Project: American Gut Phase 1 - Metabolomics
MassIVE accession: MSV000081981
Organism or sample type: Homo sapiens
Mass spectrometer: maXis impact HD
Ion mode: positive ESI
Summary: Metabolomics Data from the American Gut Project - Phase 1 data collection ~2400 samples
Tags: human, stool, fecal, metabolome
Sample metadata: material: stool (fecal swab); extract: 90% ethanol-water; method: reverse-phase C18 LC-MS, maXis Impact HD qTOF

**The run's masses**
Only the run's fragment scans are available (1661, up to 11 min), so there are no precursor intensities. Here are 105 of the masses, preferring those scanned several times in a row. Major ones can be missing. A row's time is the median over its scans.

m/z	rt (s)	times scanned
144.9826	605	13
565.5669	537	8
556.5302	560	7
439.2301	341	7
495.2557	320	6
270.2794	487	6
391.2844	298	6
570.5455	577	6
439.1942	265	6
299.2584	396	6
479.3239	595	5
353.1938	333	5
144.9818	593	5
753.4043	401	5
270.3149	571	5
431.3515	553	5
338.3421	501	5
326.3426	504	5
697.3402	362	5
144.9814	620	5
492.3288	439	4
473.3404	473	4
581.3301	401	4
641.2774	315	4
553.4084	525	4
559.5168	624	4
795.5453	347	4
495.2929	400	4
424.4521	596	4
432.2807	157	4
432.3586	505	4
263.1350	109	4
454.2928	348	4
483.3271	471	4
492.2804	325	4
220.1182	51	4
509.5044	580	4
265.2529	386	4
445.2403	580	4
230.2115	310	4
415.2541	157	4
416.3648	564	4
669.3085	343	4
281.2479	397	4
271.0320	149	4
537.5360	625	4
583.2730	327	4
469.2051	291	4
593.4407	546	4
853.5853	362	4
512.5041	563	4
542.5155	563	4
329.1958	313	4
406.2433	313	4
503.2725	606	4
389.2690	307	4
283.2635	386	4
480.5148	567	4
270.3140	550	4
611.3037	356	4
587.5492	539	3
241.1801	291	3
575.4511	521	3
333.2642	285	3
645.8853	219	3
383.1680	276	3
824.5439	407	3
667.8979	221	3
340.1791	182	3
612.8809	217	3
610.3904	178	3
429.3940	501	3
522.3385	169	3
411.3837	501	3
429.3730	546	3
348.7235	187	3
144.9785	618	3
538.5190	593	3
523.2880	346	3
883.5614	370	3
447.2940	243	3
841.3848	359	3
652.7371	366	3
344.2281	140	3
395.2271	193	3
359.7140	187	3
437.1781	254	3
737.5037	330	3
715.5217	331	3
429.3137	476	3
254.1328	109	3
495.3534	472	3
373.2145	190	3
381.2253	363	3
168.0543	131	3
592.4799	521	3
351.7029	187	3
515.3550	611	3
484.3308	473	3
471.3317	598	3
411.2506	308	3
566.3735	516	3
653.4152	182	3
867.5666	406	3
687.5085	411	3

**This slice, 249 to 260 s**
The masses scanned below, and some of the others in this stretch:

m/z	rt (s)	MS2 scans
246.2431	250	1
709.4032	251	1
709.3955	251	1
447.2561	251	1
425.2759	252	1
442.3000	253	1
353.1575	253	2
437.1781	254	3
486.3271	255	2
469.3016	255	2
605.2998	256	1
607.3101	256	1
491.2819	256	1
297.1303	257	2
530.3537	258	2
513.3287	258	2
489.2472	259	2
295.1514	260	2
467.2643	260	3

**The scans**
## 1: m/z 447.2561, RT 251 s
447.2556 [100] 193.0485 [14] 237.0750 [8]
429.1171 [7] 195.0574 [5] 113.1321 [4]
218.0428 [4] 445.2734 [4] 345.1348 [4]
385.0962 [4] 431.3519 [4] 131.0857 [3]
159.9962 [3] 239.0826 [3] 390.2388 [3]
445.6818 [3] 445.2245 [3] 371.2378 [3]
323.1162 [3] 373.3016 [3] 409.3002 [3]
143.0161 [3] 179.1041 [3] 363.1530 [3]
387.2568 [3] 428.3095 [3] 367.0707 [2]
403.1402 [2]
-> Ion formula probably C20H40NaO9+. Another ion of the same compound would help confirm this.

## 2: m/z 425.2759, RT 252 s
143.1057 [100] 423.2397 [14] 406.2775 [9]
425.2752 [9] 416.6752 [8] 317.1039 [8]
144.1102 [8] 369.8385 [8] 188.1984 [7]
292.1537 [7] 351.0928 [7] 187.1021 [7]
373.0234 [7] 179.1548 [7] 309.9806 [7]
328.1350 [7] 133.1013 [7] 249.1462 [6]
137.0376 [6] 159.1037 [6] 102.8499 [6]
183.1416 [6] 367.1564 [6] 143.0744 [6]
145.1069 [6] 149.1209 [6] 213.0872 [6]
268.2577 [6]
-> Ion C20H41O9+, likely [M+H]+ of C20H40O9; structure open. This scan alone may not settle the call. Confidence 0.73.
Peak formulas, by exact mass:
  425.2752 = precursor
  143.1057 = C8H15O2+
  133.1013 = C10H13+

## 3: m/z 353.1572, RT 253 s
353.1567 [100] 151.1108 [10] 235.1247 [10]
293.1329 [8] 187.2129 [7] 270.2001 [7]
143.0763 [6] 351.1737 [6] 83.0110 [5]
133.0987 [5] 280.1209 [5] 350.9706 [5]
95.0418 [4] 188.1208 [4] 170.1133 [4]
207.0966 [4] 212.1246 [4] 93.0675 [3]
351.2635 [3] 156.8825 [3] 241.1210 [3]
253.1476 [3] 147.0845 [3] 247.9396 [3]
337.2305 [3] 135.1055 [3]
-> Ion formula probably C16H26NaO7+.

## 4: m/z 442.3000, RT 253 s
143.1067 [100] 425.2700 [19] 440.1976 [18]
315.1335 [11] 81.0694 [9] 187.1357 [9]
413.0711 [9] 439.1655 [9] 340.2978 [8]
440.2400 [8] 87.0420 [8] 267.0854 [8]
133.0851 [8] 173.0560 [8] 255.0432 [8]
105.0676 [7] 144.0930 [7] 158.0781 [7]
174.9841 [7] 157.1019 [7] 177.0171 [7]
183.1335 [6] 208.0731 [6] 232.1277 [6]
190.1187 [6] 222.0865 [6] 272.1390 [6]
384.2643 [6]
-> Elutes with scan 2, and the two masses fit one molecule, C20H40O9, as [M+H]+ there and [M+NH4]+ here. Tentatively CCCCCC(=O)OCCOCCOCCOCCOCCOCCOCCO (C20H40O9, [M+NH4]+). This scan alone may not settle the call. Confidence 0.61.
Peak formulas, by exact mass:
  157.1019 = C12H13+
  143.1067 = C8H15O2+
  133.0851 = C6H13O3+
  81.0694 = C6H9+
Possible structures for C20H40O9 [M+NH4]+ (probability):
  CCCCCC(=O)OCCOCCOCCOCCOCCOCCOCCO, p=0.61
  not listed, p=0.39

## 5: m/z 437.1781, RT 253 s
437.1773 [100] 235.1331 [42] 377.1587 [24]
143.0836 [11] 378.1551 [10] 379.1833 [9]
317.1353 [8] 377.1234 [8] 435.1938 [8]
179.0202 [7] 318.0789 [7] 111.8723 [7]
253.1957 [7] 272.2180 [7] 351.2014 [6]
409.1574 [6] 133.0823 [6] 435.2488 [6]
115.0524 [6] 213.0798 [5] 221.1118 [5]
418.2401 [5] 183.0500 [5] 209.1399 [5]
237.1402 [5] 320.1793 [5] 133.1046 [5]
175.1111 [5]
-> Ion formula C20H30NaO9+; adduct and structure open.

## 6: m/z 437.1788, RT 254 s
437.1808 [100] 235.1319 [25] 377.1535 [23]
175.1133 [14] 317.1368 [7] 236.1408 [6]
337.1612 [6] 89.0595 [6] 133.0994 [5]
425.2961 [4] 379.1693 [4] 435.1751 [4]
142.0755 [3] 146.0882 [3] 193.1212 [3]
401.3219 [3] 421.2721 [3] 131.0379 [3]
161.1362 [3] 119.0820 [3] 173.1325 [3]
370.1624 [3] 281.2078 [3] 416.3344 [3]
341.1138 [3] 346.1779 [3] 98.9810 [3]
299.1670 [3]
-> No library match. No confident formula. By mass alone: 173.1325 C13H17+, 89.0595 C4H9O2+. Possible markers: 89.0595 (polyethylene glycol unit).

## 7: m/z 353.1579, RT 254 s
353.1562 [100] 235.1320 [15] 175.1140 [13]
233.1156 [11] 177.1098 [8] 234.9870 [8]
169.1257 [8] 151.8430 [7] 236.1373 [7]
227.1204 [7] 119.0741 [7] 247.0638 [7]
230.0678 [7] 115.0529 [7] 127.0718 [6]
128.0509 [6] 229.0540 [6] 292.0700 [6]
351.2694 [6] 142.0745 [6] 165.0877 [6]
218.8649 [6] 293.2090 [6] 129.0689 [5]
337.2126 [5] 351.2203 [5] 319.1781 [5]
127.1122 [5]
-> Ion formula probably C16H26NaO7+. This scan alone may not settle the call.

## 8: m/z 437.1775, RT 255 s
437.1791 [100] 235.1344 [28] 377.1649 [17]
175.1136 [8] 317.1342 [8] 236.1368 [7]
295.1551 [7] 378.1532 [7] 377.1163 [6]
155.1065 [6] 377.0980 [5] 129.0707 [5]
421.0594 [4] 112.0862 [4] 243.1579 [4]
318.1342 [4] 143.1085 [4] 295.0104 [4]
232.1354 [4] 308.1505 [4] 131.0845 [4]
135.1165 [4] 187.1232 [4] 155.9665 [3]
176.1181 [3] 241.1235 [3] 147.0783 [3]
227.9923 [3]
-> Ion formula probably C20H30NaO9+. This scan alone may not settle the call.

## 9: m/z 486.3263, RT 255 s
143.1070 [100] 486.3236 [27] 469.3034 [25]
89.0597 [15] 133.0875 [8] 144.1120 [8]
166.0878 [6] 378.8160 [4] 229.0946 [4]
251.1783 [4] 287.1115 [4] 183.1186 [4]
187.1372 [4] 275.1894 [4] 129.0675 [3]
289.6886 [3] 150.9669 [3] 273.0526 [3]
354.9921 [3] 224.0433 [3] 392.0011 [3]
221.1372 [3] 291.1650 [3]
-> Ion formula probably C22H48NO10+. Another ion of the same compound would help confirm this. Confidence 0.85.
Peak formulas, by exact mass:
  486.3236 = precursor
  143.1070 = C8H15O2+
  89.0597 = C4H9O2+

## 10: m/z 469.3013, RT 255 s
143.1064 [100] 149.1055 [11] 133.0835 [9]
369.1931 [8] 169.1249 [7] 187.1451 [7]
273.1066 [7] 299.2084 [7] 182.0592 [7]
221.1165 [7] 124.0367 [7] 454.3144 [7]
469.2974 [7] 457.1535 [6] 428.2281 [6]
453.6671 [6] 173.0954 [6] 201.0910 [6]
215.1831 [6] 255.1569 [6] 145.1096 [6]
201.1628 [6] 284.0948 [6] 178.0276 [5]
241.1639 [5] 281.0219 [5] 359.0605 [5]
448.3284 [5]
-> Ion formula C22H45O10+; adduct and structure open. This scan alone may not settle the call. Confidence 0.91.
Peak formulas, by exact mass:
  469.2974 = precursor
  221.1165 = C13H17O3+
  201.1628 = C15H21+
  201.0910 = C13H13O2+
  173.0954 = C12H13O+
  143.1064 = C8H15O2+

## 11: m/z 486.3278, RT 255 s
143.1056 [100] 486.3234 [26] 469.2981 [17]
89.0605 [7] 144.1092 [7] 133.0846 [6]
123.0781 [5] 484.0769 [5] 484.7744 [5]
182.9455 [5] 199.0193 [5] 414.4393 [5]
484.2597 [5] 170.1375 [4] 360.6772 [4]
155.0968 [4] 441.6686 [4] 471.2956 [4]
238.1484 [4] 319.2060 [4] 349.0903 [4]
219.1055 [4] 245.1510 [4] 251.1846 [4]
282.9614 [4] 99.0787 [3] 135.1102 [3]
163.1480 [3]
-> Ion formula probably C22H48NO10+. Another ion of the same compound would help confirm this. Confidence 0.85.
Peak formulas, by exact mass:
  486.3234 = precursor
  469.2981 = C22H45O10+ (loss of NH3)
  143.1056 = C8H15O2+
  89.0605 = C4H9O2+

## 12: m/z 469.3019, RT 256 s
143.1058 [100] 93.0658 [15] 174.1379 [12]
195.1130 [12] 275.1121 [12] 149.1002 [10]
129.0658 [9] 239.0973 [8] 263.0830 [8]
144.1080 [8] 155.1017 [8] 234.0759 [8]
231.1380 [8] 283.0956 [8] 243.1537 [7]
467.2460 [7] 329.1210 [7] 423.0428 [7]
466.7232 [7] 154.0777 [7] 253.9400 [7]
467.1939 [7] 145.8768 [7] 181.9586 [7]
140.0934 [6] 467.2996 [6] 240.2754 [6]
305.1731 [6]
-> Ion formula C22H45O10+; adduct and structure open. This scan alone may not settle the call. Confidence 0.91.
Peak formulas, by exact mass:
  231.1380 = C15H19O2+
  143.1058 = C8H15O2+

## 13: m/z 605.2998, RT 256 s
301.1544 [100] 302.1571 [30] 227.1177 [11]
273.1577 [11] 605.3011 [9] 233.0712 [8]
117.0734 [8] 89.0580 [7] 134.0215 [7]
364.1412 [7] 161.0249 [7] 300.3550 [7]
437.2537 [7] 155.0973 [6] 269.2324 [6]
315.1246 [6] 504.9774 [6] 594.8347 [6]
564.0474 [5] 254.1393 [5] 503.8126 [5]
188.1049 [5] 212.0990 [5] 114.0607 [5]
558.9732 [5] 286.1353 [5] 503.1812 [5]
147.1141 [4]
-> Ion formula probably C33H41N4O7+. This scan alone may not settle the call. Confidence 0.72.
Peak formulas, by exact mass:
  605.3011 = precursor
  503.1812 = C28H27N2O7+
  301.1544 = C17H21N2O3+
  273.1577 = C16H21N2O2+
  269.2324 = C14H29N4O+
  254.1393 = C13H20NO4+
  233.0712 = C15H9N2O+
  227.1177 = C14H15N2O+

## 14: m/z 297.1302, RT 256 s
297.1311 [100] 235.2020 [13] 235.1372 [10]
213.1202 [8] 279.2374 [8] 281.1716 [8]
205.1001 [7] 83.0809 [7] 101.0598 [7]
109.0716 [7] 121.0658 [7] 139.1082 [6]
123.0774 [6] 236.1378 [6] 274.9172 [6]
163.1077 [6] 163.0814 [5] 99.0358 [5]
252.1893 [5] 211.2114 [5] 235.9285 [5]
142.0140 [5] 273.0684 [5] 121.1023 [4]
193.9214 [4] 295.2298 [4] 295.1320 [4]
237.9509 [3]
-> Ion formula C13H22NaO6+; adduct and structure open. This scan alone may not settle the call.

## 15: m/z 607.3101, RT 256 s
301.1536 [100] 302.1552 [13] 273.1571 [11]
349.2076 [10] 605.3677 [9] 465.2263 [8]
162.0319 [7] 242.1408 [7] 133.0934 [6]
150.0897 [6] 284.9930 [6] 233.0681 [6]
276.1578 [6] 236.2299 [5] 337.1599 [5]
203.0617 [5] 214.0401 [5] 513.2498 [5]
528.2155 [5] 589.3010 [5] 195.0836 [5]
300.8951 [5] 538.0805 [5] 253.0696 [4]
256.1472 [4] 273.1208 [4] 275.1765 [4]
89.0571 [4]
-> Ion C33H43N4O7+, likely [M+H]+ of C33H42N4O7; structure open. Confidence 0.83. Class: Tetrapyrroles and derivatives. This scan alone may not settle the call.
Peak formulas, by exact mass:
  589.3010 = C33H41N4O6+ (loss of H2O)
  513.2498 = C30H33N4O4+
  465.2263 = C28H33O6+
  349.2076 = C14H29N4O6+
  337.1599 = C25H21O+
  301.1536 = C17H21N2O3+
  276.1578 = C16H22NO3+
  275.1765 = C16H23N2O2+
  253.0696 = C12H13O6+

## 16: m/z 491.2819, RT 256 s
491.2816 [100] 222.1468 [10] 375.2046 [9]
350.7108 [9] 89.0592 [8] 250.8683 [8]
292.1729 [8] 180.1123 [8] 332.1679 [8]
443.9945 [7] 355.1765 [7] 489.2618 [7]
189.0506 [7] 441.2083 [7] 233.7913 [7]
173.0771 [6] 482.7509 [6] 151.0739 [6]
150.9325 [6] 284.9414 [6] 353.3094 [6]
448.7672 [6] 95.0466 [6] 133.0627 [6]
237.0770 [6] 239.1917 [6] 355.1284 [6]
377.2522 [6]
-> Ion formula probably C22H44NaO10+. Another ion of the same compound would help confirm this.

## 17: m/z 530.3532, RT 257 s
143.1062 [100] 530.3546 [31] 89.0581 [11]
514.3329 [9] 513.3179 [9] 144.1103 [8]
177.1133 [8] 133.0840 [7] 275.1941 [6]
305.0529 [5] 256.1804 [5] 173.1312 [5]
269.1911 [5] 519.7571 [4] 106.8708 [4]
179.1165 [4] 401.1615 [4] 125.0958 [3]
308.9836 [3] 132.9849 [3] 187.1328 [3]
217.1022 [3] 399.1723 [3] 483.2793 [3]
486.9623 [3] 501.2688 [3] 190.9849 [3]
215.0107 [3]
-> Ion formula probably C24H52NO11+. Confidence 0.58.
Peak formulas, by exact mass:
  530.3546 = precursor
  269.1911 = C19H25O+
  173.1312 = C13H17+
  143.1062 = C8H15O2+

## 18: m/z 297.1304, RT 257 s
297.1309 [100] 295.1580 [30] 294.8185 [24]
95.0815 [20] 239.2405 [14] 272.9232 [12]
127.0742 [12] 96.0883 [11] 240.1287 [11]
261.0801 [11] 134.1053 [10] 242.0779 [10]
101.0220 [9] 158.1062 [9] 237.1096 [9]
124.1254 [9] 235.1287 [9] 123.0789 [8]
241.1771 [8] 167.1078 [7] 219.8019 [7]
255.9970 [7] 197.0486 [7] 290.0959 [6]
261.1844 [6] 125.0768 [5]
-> Ion formula probably C13H22NaO6+. This scan alone may not settle the call.

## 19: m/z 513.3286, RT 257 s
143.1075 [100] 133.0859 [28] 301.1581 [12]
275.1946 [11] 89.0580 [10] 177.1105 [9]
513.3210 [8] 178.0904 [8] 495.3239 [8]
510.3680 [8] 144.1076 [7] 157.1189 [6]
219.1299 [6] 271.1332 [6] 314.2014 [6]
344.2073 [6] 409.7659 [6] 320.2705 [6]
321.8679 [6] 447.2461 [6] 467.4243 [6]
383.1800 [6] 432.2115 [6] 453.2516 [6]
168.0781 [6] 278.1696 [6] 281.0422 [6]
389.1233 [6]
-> Ion formula probably C24H49O11+. This scan alone may not settle the call.

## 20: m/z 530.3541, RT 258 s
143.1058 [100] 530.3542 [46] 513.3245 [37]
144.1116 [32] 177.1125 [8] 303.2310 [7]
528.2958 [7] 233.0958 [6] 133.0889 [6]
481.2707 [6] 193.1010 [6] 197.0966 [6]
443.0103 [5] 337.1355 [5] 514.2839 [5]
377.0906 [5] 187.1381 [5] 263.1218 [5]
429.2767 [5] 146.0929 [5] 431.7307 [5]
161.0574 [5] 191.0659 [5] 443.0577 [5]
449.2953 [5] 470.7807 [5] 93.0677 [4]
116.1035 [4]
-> Ion C24H52NO11+, likely [M+NH4]+ of C24H48O11; structure open. Confidence 0.92. Class: Fatty Acyls. This scan alone may not settle the call.
Peak formulas, by exact mass:
  530.3542 = precursor
  513.3245 = C24H49O11+ (loss of NH3)
  233.0958 = C17H13O+
  197.0966 = C14H13O+
  193.1010 = C15H13+
  143.1058 = C8H15O2+
Possible structures for C24H48O11 [M+NH4]+ (probability):
  CCCCCC(=O)OCCOCCOCCOCCOCCOCCOCCOCCOCCO, p=0.39
  CCC(C)CC(=O)OCCOCCOCCOCCOCCOCCOCCOCCOCCO (in silico), p=0.06
  not listed, p=0.55

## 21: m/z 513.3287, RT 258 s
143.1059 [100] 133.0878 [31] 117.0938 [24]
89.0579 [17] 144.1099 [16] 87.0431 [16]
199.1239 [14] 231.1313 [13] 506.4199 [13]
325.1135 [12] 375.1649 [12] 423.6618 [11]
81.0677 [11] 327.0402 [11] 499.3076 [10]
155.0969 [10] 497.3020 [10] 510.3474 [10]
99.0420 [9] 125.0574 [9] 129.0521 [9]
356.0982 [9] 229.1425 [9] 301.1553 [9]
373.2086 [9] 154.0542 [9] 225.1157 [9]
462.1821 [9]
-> Comes out with scan 20, and the two masses fit one molecule, C24H48O11, as [M+NH4]+ there and [M+H]+ here. The ion is then C24H49O11+.

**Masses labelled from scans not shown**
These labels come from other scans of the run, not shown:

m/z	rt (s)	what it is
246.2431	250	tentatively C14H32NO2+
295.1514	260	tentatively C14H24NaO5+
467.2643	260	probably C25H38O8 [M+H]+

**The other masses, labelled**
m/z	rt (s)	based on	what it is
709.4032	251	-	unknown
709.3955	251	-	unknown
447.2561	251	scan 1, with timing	probably [M+Na]+ of the molecule that gives 442.3000 (tentatively CCCCCC(=O)OCCOCCOCCOCCOCCOCCOCCO), usually a lab contaminant
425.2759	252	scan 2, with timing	probably [M+H]+ of the molecule that gives 442.3000 (tentatively CCCCCC(=O)OCCOCCOCCOCCOCCOCCOCCO), usually a lab contaminant
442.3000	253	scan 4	tentatively CCCCCC(=O)OCCOCCOCCOCCOCCOCCOCCO, C20H40O9 [M+NH4]+, usually a lab contaminant
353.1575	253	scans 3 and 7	tentatively C16H26NaO7+
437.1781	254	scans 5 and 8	probably C20H30NaO9+
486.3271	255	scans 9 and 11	tentatively C22H48NO10+
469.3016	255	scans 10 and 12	probably C22H45O10+
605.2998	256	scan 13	tentatively C33H41N4O7+
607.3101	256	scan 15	probably C33H42N4O7 [M+H]+
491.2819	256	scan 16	tentatively C22H44NaO10+
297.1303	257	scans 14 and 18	probably C13H22NaO6+
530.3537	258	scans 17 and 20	probably C24H48O11 [M+NH4]+
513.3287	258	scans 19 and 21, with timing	probably [M+H]+ of the molecule that gives 530.3537 (C24H48O11)
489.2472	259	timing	probably [M+Na]+ of the molecule that gives 467.2643 (C25H38O8)

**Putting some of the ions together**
- At 253 s, 3 masses probably come from one molecule, tentatively CCCCCC(=O)OCCOCCOCCOCCOCCOCCOCCO (C20H40O9), usually a lab contaminant: 442.3000 [M+NH4]+, 425.2759 [M+H]+ and 447.2561 [M+Na]+.
- At 258 s, 2 masses probably come from one molecule, C24H48O11: 530.3537 [M+NH4]+ and 513.3287 [M+H]+.
- At 260 s, 2 masses probably come from one molecule, C25H38O8: 467.2643 [M+H]+ and 489.2472 [M+Na]+.